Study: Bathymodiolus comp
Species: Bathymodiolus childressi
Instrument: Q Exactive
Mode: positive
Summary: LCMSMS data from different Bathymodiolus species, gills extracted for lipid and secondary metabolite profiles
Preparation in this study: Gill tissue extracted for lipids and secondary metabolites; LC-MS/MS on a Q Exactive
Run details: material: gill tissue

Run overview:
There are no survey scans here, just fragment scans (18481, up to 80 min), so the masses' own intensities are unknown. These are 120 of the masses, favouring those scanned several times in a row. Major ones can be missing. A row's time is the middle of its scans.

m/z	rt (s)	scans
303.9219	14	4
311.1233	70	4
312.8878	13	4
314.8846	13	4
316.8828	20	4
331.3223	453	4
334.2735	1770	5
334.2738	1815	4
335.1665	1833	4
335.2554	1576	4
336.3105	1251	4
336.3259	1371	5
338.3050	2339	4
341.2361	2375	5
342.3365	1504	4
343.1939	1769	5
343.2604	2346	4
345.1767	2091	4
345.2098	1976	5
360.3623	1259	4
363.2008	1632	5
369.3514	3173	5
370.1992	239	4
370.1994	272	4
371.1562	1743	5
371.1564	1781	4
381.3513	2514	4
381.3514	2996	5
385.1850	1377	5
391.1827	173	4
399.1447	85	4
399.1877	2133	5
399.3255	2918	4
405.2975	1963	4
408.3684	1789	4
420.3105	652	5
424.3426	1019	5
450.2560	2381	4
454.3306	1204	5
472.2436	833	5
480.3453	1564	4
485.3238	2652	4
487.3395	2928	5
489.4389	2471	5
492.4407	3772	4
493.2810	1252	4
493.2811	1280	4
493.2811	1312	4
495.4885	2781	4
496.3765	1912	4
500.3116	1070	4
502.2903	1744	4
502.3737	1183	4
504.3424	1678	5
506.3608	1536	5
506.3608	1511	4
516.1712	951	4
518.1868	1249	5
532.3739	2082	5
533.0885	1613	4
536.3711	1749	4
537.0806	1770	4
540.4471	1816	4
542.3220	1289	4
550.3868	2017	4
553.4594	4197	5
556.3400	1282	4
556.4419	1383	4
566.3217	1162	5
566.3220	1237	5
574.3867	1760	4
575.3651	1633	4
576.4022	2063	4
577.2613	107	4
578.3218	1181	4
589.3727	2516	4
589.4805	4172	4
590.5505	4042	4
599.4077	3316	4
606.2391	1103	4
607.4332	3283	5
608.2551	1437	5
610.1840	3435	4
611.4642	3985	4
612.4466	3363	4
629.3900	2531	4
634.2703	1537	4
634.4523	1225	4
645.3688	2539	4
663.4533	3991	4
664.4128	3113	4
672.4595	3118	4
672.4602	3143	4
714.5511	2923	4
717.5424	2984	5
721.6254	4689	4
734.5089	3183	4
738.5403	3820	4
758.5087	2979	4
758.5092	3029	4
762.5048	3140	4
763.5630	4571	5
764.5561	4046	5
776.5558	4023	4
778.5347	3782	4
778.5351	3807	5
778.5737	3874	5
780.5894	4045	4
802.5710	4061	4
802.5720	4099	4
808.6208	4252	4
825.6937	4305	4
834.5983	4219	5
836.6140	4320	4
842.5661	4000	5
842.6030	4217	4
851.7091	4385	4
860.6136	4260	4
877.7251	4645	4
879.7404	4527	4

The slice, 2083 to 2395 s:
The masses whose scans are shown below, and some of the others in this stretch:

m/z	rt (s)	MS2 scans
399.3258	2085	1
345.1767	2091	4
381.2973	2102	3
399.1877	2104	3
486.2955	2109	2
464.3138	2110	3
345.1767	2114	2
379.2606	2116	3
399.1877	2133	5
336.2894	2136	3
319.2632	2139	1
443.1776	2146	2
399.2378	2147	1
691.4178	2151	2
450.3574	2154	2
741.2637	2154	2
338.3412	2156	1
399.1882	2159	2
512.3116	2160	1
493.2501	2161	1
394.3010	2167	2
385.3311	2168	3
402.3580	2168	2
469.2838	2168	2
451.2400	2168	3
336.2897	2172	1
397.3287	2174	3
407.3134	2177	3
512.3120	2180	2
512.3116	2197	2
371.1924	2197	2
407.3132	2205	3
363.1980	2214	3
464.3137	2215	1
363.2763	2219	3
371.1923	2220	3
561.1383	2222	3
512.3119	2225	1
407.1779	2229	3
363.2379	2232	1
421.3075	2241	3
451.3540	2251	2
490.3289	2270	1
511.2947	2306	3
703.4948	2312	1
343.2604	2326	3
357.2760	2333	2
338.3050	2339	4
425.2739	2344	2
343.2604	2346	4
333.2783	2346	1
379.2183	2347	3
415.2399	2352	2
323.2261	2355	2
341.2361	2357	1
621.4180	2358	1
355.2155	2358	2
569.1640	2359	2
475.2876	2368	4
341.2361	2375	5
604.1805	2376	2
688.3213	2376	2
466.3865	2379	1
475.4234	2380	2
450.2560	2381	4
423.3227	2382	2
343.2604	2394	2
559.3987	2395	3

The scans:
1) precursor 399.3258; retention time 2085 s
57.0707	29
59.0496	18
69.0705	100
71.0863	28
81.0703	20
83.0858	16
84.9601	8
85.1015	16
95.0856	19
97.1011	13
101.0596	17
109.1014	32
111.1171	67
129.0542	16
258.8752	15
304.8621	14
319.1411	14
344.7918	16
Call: Ion formula probably C27H43O2+.
Assigned peaks: 111.1171 C8H15+ | 109.1014 C8H13+ | 101.0596 C5H9O2+ | 97.1011 C7H13+ | 95.0856 C7H11+ | 85.1015 C6H13+ | 83.0858 C6H11+ | 81.0703 C6H9+ | 71.0863 C5H11+ | 69.0705 C5H9+ | 59.0496 C3H7O+ | 57.0707 C4H9+

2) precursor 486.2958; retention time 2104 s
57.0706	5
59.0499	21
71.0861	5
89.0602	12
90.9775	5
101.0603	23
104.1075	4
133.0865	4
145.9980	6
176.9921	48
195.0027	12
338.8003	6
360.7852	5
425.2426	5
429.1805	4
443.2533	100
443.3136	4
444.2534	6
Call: Likely the lipid LPE O-18:2 (C23H46NO6P, [M+Na]+).
Assigned peaks: 443.2533 C21H41NaO6P+ | 195.0027 C3H9NaO6P+ | 176.9921 C3H7NaO5P+ | 145.9980 C2H6NNaO3P+ | 104.1075 C5H14NO+ | 101.0603 C5H9O2+ | 71.0861 C5H11+ | 59.0499 C3H7O+ | 57.0706 C4H9+

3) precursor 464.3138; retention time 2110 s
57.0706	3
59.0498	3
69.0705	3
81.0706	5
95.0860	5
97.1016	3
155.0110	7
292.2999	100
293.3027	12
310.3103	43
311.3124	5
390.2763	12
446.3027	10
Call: Likely formula C23H46NO6P ([M+H]+, ion C23H47NO6P+).
Candidates for C23H46NO6P [M+H]+, with the chance of each: CCCCCC=CCC=CCCCCCCCCNCCOP(=O)(O)OCC(O)CO (in silico), p=0.13 | something else, p=0.87
Assigned peaks: 292.2999 C20H38N+ | 155.0110 C3H8O5P+ | 95.0860 C7H11+ | 81.0706 C6H9+

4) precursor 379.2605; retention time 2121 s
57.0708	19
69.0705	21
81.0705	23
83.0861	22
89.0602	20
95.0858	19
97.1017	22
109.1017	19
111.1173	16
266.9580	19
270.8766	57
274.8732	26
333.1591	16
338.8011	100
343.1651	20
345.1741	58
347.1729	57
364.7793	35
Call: Small ions: 111.1173 C8H15+, 109.1017 C8H13+, 97.1017 C7H13+, 95.0858 C7H11+, 89.0602 C4H9O2+, 83.0861 C6H11+, 81.0705 C6H9+, 69.0705 C5H9+. No confident formula. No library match.

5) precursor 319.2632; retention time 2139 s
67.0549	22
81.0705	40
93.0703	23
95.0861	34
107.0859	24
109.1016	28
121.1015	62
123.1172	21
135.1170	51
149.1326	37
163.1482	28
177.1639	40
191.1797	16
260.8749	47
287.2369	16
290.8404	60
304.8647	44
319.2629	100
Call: Composition C21H35O2+; not identified further.
Assigned peaks: 319.2629 C21H35O2+ (precursor) | 191.1797 C14H23+ | 177.1639 C13H21+ | 163.1482 C12H19+ | 149.1326 C11H17+ | 135.1170 C10H15+ | 123.1172 C9H15+ | 121.1015 C9H13+ | 109.1016 C8H13+ | 107.0859 C8H11+ | 95.0861 C7H11+ | 93.0703 C7H9+ | 81.0705 C6H9+ | 67.0549 C5H7+

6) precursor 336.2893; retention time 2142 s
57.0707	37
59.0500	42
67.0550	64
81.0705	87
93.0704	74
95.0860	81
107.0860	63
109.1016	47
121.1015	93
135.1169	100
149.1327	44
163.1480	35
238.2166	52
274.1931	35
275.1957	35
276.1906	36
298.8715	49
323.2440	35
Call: Composition C21H38NO2+; not identified further.
Assigned peaks: 238.2166 C15H28NO+ | 163.1480 C12H19+ | 149.1327 C11H17+ | 135.1169 C10H15+ | 121.1015 C9H13+ | 109.1016 C8H13+ | 107.0860 C8H11+ | 95.0860 C7H11+ | 93.0704 C7H9+ | 81.0705 C6H9+ | 67.0550 C5H7+ | 59.0500 C3H7O+ | 57.0707 C4H9+

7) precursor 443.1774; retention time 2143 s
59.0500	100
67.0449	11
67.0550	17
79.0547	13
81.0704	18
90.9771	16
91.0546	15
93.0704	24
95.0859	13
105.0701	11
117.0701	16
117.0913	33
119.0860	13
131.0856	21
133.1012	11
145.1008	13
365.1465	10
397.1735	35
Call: Neutral losses: CH2O2 to 397.1735. Small ions: 133.1012 C10H13+, 131.0856 C10H11+, 119.0860 C9H11+, 117.0913 C6H13O2+, 117.0701 C9H9+, 105.0701 C8H9+, 95.0859 C7H11+, 93.0704 C7H9+, 91.0546 C7H7+, 81.0704 C6H9+, 79.0547 C6H7+, 67.0550 C5H7+. No confident formula. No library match.

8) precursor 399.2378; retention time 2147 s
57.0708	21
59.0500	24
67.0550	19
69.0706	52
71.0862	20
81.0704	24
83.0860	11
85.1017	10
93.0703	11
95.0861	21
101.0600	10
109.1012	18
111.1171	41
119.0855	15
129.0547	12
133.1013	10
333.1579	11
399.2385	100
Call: Ion formula probably C21H35O7+.
Candidates for C21H34O7 [M+H]+, with the chance of each: CC(=CC(=O)OC1=C(O)C(C(O)CO)OC1=O)CCCC(C)CCCC(C)C, p=0.07 | CC(=CC(=O)OCC(O)C1OC(=O)C(O)C1=O)CCCC(C)CCCC(C)C, p=0.05 | CC(=CC(=O)OC1=C(O)C(=O)OC1C(O)CO)CCCC(C)CCCC(C)C, p=0.04 | something else, p=0.84
Assigned peaks: 399.2385 C21H35O7+ (precursor) | 133.1013 C10H13+ | 129.0547 C6H9O3+ | 119.0855 C9H11+ | 111.1171 C8H15+ | 109.1012 C8H13+ | 101.0600 C5H9O2+ | 95.0861 C7H11+ | 93.0703 C7H9+ | 85.1017 C6H13+ | 83.0860 C6H11+ | 81.0704 C6H9+ | 71.0862 C5H11+ | 69.0706 C5H9+ | 67.0550 C5H7+ | 59.0500 C3H7O+ | 57.0708 C4H9+

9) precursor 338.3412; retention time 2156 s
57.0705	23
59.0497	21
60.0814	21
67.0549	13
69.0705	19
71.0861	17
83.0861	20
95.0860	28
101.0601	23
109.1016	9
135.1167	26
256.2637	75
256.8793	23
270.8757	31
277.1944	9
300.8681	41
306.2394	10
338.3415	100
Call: Small ions: 109.1016 C8H13+, 101.0601 C5H9O2+, 95.0860 C7H11+, 83.0861 C6H11+, 71.0861 C5H11+, 69.0705 C5H9+, 67.0549 C5H7+, 60.0814 C3H10N+, 59.0497 C3H7O+, 57.0705 C4H9+. No confident formula. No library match.

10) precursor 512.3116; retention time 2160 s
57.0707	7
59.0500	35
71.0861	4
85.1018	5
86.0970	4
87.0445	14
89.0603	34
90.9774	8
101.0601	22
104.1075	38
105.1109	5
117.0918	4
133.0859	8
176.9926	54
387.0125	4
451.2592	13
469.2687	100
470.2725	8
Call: Likely formula C25H48NO6P ([M+Na]+, ion C25H48NNaO6P+). Class: Glycerophospholipids.
Candidates for C25H48NO6P [M+Na]+, with the chance of each: CCCCCCCCC=CCCCCCCCCC#COCC(O)COP(=O)(O)OCCN, p=0.57 | something else, p=0.43
Assigned peaks: 451.2592 C23H41NaO5P+ | 176.9926 C3H7NaO5P+ | 117.0918 C6H13O2+ | 104.1075 C5H14NO+ | 101.0601 C5H9O2+ | 87.0445 C4H7O2+ | 86.0970 C5H12N+ | 85.1018 C6H13+ | 59.0500 C3H7O+ | 57.0707 C4H9+

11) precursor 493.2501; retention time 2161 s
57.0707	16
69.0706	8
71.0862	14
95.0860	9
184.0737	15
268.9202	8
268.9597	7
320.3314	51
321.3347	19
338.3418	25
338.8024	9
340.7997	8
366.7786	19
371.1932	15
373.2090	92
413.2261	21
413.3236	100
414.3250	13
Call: Small ions: 95.0860 C7H11+, 71.0862 C5H11+, 69.0706 C5H9+. No confident formula. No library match.

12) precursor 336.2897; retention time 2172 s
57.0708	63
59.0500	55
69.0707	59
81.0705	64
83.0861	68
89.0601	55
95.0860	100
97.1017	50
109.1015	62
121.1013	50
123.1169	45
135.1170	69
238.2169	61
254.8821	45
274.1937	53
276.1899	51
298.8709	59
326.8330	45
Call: Composition C21H38NO2+; not identified further.
Assigned peaks: 238.2169 C15H28NO+ | 135.1170 C10H15+ | 123.1169 C9H15+ | 121.1013 C9H13+ | 109.1015 C8H13+ | 97.1017 C7H13+ | 95.0860 C7H11+ | 83.0861 C6H11+ | 81.0705 C6H9+ | 69.0707 C5H9+ | 59.0500 C3H7O+ | 57.0708 C4H9+

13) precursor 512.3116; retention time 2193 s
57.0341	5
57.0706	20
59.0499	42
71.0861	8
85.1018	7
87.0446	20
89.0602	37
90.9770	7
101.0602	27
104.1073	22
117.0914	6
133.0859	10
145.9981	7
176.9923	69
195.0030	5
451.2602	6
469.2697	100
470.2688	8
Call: Likely formula C25H48NO6P ([M+Na]+, ion C25H48NNaO6P+).
Candidates for C25H48NO6P [M+Na]+, with the chance of each: CCCCCCCCC=CCCCCCCCCC#COCC(O)COP(=O)(O)OCCN, p=0.57 | something else, p=0.43
Assigned peaks: 469.2697 C23H43NaO6P+ | 451.2602 C23H41NaO5P+ | 195.0030 C3H9NaO6P+ | 176.9923 C3H7NaO5P+ | 145.9981 C2H6NNaO3P+ | 117.0914 C6H13O2+ | 104.1073 C5H14NO+ | 101.0602 C5H9O2+ | 87.0446 C4H7O2+ | 85.1018 C6H13+ | 71.0861 C5H11+ | 59.0499 C3H7O+ | 57.0706 C4H9+ | 57.0341 C3H5O+

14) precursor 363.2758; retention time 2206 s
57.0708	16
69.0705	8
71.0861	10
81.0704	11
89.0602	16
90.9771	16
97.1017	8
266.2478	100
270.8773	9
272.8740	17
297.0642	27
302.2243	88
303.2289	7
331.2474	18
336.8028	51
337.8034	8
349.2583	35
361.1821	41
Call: Small ions: 97.1017 C7H13+, 89.0602 C4H9O2+, 81.0704 C6H9+, 71.0861 C5H11+, 69.0705 C5H9+. No confident formula. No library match.

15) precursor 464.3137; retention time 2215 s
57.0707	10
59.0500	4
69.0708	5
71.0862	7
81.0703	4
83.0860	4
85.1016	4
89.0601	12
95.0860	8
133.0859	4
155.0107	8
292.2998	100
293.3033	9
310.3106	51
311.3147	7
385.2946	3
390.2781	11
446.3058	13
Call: Composition C23H47NO6P+; not identified further.

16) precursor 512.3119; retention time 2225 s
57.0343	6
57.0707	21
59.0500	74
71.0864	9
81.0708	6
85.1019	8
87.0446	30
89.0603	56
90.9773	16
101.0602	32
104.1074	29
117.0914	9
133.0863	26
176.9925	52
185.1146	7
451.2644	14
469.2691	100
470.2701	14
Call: Likely formula C25H48NO6P ([M+Na]+, ion C25H48NNaO6P+).
Candidates for C25H48NO6P [M+Na]+, with the chance of each: CCCCCCCCC=CCCCCCCCCC#COCC(O)COP(=O)(O)OCCN, p=0.57 | something else, p=0.43
Assigned peaks: 469.2691 C23H43NaO6P+ | 185.1146 C8H18NaO3+ | 176.9925 C3H7NaO5P+ | 117.0914 C6H13O2+ | 104.1074 C5H14NO+ | 101.0602 C5H9O2+ | 87.0446 C4H7O2+ | 85.1019 C6H13+ | 81.0708 C6H9+ | 71.0864 C5H11+ | 59.0500 C3H7O+ | 57.0707 C4H9+ | 57.0343 C3H5O+

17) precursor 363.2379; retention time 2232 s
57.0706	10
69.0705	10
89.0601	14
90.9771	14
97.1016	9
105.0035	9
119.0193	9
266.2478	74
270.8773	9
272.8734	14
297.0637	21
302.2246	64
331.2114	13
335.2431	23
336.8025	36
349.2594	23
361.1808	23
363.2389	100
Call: Ion formula probably C18H35O7+. The call may need more than this one scan.

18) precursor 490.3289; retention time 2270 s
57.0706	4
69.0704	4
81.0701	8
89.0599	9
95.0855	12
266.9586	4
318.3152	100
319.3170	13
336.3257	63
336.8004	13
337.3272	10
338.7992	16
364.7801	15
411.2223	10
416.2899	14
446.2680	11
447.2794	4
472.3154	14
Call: Composition C25H49NO6P+; not identified further.

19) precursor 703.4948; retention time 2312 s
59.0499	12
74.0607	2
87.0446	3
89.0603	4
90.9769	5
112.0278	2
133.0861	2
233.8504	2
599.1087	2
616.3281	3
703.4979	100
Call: Small ions: 133.0861 C6H13O3+, 89.0603 C4H9O2+, 87.0446 C4H7O2+, 74.0607 C3H8NO+, 59.0499 C3H7O+. No confident formula. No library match.

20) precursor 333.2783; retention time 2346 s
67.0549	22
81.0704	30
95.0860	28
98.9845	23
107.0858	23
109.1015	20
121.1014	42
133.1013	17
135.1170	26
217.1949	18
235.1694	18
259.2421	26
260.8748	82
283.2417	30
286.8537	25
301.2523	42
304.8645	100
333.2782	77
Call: Ion formula probably C22H37O2+.
Candidates for C22H36O2 [M+H]+, with the chance of each: Ganaxolone, CC(=O)C1CCC2C3CCC4CC(C)(O)CCC4(C)C3CCC12C, p=0.10 | something else, p=0.90
Assigned peaks: 333.2782 C22H37O2+ (precursor) | 259.2421 C19H31+ | 235.1694 C15H23O2+ | 217.1949 C16H25+ | 135.1170 C10H15+ | 133.1013 C10H13+ | 121.1014 C9H13+ | 109.1015 C8H13+ | 107.0858 C8H11+ | 95.0860 C7H11+ | 81.0704 C6H9+ | 67.0549 C5H7+

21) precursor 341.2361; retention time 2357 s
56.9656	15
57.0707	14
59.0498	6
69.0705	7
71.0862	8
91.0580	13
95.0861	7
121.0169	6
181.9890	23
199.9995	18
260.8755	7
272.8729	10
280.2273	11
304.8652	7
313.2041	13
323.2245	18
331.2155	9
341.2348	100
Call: Small ions: 95.0861 C7H11+, 71.0862 C5H11+, 69.0705 C5H9+, 59.0498 C3H7O+. No confident formula. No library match.

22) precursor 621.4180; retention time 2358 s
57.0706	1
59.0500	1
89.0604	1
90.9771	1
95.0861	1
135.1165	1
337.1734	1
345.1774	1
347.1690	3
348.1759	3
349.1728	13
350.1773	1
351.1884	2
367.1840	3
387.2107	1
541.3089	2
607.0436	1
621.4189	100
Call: Composition C30H62NaO11+; not identified further. This ion alone may not settle the call.

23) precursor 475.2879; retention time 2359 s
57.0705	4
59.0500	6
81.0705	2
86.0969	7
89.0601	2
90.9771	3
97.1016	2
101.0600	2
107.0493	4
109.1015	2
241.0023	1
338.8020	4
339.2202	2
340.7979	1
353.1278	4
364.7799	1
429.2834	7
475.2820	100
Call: Neutral losses: CH2O2 to 429.2834. Small ions: 109.1015 C8H13+, 107.0493 C7H7O+, 101.0600 C5H9O2+, 97.1016 C7H13+, 89.0601 C4H9O2+, 86.0969 C5H12N+, 81.0705 C6H9+, 57.0705 C4H9+. No confident formula. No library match.

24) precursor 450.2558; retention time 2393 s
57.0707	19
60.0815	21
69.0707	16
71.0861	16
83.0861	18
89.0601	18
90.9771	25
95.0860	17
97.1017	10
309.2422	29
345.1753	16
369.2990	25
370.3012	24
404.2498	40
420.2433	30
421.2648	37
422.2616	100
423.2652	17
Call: Neutral losses: CO to 422.2616, SO3 to 370.3012. Small ions: 97.1017 C7H13+, 95.0860 C7H11+, 89.0601 C4H9O2+, 83.0861 C6H11+, 71.0861 C5H11+, 60.0815 C3H10N+. No confident formula. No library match.

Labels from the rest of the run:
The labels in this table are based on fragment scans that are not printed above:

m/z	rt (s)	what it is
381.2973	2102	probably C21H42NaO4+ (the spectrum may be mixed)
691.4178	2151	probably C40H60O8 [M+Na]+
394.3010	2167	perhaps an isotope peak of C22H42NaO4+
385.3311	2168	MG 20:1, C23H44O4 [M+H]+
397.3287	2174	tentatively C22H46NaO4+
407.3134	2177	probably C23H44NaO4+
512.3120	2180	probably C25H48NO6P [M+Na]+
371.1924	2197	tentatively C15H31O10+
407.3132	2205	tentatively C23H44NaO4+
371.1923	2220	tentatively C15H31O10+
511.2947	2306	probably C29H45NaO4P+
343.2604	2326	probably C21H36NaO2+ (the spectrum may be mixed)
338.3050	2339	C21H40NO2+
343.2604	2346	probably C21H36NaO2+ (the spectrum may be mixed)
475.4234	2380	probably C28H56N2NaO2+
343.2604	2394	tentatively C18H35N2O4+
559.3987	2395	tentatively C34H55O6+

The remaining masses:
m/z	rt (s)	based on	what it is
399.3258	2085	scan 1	tentatively C27H43O2+
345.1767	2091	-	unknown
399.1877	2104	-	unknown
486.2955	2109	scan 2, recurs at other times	likely LPE O-18:2, C23H46NO6P [M+Na]+ (perhaps background, or a peak's tail)
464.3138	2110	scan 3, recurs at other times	probably C23H46NO6P [M+H]+ (perhaps background, or a peak's tail)
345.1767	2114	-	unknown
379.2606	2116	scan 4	unknown
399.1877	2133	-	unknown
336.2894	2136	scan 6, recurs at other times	C21H38NO2+ (perhaps background, or a peak's tail)
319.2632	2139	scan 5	C21H35O2+
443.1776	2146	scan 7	unknown
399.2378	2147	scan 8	tentatively C21H35O7+
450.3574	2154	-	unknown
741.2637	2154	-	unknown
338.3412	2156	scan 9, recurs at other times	unknown (perhaps background, or a peak's tail)
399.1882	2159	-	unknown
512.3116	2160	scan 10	probably C25H48NO6P [M+Na]+
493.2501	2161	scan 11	unknown
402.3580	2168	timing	probably [M+NH4]+ of the molecule that gives 385.3311 (MG 20:1)
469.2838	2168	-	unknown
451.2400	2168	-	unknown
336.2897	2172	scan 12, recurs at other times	C21H38NO2+ (perhaps background, or a peak's tail)
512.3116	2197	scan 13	probably C25H48NO6P [M+Na]+
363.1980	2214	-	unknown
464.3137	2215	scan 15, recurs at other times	probably C23H47NO6P+ (perhaps background, or a peak's tail)
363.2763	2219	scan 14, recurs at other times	unknown (perhaps background, or a peak's tail)
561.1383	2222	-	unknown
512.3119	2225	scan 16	probably C25H48NO6P [M+Na]+
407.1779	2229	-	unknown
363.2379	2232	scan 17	tentatively C18H35O7+
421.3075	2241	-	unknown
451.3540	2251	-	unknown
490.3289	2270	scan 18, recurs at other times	probably C25H49NO6P+ (perhaps background, or a peak's tail)
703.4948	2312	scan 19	unknown
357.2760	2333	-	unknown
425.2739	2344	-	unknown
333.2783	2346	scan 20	tentatively C22H37O2+
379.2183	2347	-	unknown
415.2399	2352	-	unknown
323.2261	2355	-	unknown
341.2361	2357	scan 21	unknown
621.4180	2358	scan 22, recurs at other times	probably C30H62NaO11+ (perhaps background, or a peak's tail)
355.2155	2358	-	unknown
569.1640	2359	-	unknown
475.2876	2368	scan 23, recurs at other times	unknown (perhaps background, or a peak's tail)
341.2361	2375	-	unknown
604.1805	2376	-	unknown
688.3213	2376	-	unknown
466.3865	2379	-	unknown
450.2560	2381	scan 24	unknown
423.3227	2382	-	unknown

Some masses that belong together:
- At 2168 s, 2 masses probably come from one molecule, MG 20:1 (C23H44O4): 385.3311 [M+H]+ and 402.3580 [M+NH4]+.